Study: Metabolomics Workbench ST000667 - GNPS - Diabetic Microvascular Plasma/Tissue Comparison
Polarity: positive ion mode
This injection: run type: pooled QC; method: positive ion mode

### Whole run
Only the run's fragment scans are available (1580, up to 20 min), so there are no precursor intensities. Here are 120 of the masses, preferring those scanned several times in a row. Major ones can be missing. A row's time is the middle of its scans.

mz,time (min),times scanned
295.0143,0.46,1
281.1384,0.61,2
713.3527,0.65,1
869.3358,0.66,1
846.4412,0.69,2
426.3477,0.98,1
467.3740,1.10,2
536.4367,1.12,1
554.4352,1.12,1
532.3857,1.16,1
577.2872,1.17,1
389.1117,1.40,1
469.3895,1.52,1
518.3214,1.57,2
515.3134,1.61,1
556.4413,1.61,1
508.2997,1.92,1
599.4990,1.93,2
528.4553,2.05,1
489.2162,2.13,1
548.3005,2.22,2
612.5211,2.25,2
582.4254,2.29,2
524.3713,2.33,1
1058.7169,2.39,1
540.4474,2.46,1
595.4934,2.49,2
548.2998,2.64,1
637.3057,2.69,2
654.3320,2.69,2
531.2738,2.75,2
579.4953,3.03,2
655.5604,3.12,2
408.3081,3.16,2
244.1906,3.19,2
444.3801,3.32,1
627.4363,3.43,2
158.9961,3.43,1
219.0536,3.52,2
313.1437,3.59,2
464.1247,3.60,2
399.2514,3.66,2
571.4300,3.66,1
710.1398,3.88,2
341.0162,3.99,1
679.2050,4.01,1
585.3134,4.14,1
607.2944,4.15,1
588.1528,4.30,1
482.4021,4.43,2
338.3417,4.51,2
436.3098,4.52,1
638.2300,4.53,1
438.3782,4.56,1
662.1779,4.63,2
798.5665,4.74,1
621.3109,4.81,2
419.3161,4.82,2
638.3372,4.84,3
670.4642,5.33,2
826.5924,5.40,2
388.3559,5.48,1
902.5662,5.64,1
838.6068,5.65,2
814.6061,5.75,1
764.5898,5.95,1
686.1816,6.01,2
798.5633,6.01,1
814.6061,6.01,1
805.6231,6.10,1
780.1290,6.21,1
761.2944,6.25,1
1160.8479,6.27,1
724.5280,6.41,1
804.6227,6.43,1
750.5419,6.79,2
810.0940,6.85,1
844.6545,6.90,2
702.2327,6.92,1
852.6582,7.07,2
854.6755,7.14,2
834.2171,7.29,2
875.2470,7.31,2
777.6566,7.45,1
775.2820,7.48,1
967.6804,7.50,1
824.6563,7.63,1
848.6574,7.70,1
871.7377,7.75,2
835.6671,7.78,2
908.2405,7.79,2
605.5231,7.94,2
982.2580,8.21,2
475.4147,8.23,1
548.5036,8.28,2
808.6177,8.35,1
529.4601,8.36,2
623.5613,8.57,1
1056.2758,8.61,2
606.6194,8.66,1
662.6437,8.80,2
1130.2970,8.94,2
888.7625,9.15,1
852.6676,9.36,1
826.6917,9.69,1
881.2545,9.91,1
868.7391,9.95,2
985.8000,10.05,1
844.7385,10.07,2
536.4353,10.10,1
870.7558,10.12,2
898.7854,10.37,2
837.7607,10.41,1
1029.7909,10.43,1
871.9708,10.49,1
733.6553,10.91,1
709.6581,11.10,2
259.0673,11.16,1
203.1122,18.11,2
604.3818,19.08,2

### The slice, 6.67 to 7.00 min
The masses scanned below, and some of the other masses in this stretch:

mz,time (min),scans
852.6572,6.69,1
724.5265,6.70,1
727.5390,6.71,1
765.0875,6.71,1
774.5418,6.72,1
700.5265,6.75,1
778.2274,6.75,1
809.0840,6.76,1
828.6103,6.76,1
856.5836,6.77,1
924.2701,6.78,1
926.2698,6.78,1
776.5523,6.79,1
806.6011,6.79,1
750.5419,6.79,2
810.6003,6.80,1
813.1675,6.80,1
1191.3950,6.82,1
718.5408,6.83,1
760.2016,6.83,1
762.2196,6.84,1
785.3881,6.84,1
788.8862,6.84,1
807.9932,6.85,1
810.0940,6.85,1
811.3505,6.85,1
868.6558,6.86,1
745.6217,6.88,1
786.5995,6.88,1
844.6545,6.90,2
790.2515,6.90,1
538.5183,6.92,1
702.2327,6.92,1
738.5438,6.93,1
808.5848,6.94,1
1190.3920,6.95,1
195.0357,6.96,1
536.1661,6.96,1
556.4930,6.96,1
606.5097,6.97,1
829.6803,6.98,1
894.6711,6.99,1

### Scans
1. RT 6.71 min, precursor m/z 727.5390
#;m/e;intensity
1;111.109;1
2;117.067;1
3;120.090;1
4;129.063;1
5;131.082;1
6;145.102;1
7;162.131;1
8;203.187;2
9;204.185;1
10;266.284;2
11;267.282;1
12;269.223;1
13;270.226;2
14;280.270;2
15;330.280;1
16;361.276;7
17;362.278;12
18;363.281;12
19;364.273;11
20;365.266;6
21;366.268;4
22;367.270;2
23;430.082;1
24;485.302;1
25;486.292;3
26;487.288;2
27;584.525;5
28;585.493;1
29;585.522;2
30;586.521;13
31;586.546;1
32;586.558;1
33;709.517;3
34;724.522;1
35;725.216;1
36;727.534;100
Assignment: Possibly a dimer of the ion at 364.273. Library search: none. No formula scored well. Losses from the precursor: C2H8NO4P to 586.521. Low-mass fragments fit 131.082 C5H11N2O2+.

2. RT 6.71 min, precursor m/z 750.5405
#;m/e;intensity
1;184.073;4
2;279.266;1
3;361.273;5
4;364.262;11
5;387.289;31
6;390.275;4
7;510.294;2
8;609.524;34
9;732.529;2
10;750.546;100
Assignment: Ion formula C43H77NO7P+; adduct and structure open.
Annotated peaks:
- 750.546 = C43H77NO7P+ (precursor)
- 732.529 = C43H75NO6P+ loss of H2O
- 609.524 = C41H69O3+
- 390.275 = C20H41NO4P+
- 387.289 = C25H39O3+
- 361.273 = C23H37O3+
- 184.073 = C5H15NO4P+

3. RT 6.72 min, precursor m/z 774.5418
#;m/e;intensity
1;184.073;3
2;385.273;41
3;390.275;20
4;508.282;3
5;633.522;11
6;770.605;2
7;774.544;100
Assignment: Ion formula C45H77NO7P+; adduct and structure open. Likely class: Glycerophospholipids.
Annotated peaks:
- 774.544 = C45H77NO7P+ (precursor)
- 508.282 = C27H43NO6P+
- 390.275 = C20H41NO4P+
- 184.073 = C5H15NO4P+

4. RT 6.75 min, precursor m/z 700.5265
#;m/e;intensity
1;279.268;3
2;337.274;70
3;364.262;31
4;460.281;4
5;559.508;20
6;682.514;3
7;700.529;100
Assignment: Tentatively the lipid PE O-34:3 (C39H74NO7P, [M+H]+).
Annotated peaks:
- 700.529 = C39H75NO7P+ (precursor)
- 682.514 = C39H73NO6P+ loss of H2O
- 559.508 = C37H67O3+
- 460.281 = C23H43NO6P+
- 337.274 = C21H37O3+
- 279.268 = C19H35O+

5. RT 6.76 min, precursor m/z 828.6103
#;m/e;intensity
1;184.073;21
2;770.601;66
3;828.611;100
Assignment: Tentative composition C46H87NO9P+. This ion alone may not settle the call.

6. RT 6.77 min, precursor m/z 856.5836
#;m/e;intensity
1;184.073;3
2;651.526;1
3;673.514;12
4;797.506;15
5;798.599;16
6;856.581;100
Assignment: Ion formula C48H84NNaO8P+; adduct and structure open.
Annotated peaks:
- 856.581 = C48H84NNaO8P+ (precursor)
- 797.506 = C45H75NaO8P+ loss of C3H9N

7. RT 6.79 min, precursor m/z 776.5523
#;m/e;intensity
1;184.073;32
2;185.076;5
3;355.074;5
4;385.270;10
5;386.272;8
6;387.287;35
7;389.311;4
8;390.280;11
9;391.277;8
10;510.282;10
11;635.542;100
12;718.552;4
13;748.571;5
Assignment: Ion formula C45H79NO7P+; adduct and structure open.
Annotated peaks:
- 718.552 = C43H77NO5P+ loss of C2H2O2
- 635.542 = C43H71O3+
- 390.280 = C27H36NO+
- 385.270 = C18H42O6P+
- 184.073 = C5H15NO4P+

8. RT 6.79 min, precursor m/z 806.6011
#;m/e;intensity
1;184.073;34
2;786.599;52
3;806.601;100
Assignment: Level 4: C47H85NO7P+.
Annotated peaks:
- 806.601 = C47H85NO7P+ (precursor)
- 184.073 = C5H15NO4P+

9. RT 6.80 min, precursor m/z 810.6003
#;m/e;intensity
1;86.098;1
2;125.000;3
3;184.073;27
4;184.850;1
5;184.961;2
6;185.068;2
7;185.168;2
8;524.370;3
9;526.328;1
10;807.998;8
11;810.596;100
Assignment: [M+H]+ of PC 38:4, C46H84NO8P (rule-based lipid annotation). Only the total of carbons and double bonds is known.
Annotated peaks:
- 810.596 = C46H85NO8P+ (precursor)
- 526.328 = C28H49NO6P+
- 524.370 = C26H55NO7P+
- 184.073 = C5H15NO4P+
- 125.000 = C2H6O4P+

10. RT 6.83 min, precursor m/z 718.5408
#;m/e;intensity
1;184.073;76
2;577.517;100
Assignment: Ion formula C39H77NO8P+; adduct and structure open. Likely class: Glycerophospholipids.
Annotated peaks:
- 577.517 = C37H69O4+
- 184.073 = C5H15NO4P+

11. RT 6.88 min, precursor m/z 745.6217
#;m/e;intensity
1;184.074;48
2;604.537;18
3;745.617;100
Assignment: [M+H]+ of SM 37:1;O2, C42H85N2O6P (rule-based lipid annotation).
Annotated peaks:
- 745.617 = C42H86N2O6P+ (precursor)
- 184.074 = C5H15NO4P+

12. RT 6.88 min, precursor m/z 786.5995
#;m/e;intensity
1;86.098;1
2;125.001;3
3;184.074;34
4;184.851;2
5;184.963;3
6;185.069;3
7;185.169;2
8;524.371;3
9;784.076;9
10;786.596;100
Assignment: PC 36:2, C44H84NO8P, [M+H]+; phosphatidylcholine by its class-specific fragments. Sum composition; the individual chains are not resolved.
Annotated peaks:
- 786.596 = C44H85NO8P+ (precursor)
- 524.371 = C26H55NO7P+
- 184.074 = C5H15NO4P+
- 125.001 = C2H6O4P+

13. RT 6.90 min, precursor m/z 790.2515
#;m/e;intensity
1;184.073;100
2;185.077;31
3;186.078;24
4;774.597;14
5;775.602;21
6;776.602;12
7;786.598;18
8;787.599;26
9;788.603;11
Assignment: Reads as siloxane background ion. This scan alone may not settle the call.

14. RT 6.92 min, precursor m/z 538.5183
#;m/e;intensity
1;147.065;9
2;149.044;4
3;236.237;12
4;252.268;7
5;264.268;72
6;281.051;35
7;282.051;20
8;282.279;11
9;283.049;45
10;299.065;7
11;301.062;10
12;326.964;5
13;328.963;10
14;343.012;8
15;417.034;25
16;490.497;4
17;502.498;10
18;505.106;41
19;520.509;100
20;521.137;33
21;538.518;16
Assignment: The fragments point to ceramide: Cer 18:1;O2/16:0, C34H67NO3, [M+H]+. Double-bond positions are not determined.
Annotated peaks:
- 538.518 = C34H68NO3+ (precursor)
- 520.509 = C34H66NO2+ loss of H2O
- 502.498 = C34H64NO+ loss of 2 H2O
- 490.497 = C33H64NO+ loss of CH4O2
- 282.279 = C18H36NO+
- 264.268 = C18H34N+
- 252.268 = C17H34N+
- 236.237 = C16H30N+

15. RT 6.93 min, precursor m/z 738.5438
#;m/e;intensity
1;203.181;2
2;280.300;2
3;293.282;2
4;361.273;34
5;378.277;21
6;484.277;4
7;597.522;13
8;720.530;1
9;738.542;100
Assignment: C42H77NO7P+; most likely C42H76NO7P as [M+H]+. No structure assigned.
Annotated peaks:
- 738.542 = C42H77NO7P+ (precursor)
- 720.530 = C42H75NO6P+ loss of H2O
- 597.522 = C40H69O3+
- 378.277 = C19H41NO4P+
- 361.273 = C23H37O3+
- 280.300 = C19H38N+
- 203.181 = C15H23+

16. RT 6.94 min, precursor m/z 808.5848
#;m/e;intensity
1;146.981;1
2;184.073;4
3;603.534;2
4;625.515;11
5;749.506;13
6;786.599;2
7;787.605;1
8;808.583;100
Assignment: Appears at about the same time as scan 12, and the two masses fit one molecule, C44H84NO8P, as [M+H]+ there and [M+Na]+ here. That would make the ion C44H84NNaO8P+.
Annotated peaks:
- 808.583 = C44H84NNaO8P+ (precursor)
- 749.506 = C41H75NaO8P+ loss of C3H9N
- 146.981 = C2H5NaO4P+

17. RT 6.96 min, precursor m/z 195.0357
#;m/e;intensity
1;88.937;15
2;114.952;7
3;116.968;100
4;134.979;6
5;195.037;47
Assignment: Reads as inorganic or metal-containing ion.

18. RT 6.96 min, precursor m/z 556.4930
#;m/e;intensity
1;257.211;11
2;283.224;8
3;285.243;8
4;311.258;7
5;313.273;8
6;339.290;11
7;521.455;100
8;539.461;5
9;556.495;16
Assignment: C33H66NO5+; most likely C33H62O5 as [M+NH4]+. No structure assigned. Likely class: Glycerolipids.
Annotated peaks:
- 556.495 = C33H66NO5+ (precursor)
- 521.455 = C33H61O4+ loss of H2O + NH3
- 339.290 = C21H39O3+
- 313.273 = C19H37O3+
- 311.258 = C19H35O3+
- 285.243 = C17H33O3+
- 257.211 = C15H29O3+

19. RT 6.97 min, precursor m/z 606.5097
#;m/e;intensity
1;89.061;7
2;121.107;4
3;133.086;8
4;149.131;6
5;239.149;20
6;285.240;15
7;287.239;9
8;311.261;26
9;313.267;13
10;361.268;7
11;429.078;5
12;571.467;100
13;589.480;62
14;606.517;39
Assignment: Ion formula C37H68NO5+; adduct and structure open. This scan alone may not settle the call.

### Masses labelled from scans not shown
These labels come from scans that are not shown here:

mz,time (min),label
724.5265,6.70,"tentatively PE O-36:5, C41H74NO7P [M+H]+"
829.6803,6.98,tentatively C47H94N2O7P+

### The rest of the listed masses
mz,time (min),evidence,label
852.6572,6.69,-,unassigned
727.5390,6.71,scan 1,unassigned
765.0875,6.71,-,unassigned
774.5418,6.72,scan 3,C45H77NO7P+
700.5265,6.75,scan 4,"tentatively PE O-34:3, C39H74NO7P [M+H]+"
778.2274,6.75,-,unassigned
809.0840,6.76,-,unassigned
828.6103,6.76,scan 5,tentatively C46H87NO9P+
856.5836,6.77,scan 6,C48H84NNaO8P+
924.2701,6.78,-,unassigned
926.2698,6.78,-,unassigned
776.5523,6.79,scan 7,C45H79NO7P+
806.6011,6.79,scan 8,C47H85NO7P+
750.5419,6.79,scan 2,C43H77NO7P+
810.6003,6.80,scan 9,"PC 38:4, C46H84NO8P [M+H]+"
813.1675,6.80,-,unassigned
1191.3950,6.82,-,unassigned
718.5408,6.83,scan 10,C39H77NO8P+
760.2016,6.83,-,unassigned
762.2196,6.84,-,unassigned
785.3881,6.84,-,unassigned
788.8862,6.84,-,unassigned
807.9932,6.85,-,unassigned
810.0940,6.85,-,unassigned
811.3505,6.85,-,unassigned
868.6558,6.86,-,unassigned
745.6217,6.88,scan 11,"SM 37:1;O2, C42H85N2O6P [M+H]+"
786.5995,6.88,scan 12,"PC 36:2, C44H84NO8P [M+H]+"
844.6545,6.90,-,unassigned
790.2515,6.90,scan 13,probably a siloxane background ion
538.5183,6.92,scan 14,"Cer 18:1;O2/16:0, C34H67NO3 [M+H]+"
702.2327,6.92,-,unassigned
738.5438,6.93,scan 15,probably C42H76NO7P [M+H]+
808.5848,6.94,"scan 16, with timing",probably [M+Na]+ of the molecule that gives 786.5995 (PC 36:2)
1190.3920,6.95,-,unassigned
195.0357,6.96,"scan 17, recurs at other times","probably an inorganic or metal-containing ion (perhaps background, or a peak's tail)"
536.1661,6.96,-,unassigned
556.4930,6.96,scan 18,probably C33H62O5 [M+NH4]+
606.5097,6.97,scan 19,probably C37H68NO5+
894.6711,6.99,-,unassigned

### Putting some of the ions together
- At 6.88 min, 2 masses probably come from one molecule, PC 36:2 (C44H84NO8P): 786.5995 [M+H]+ and 808.5848 [M+Na]+.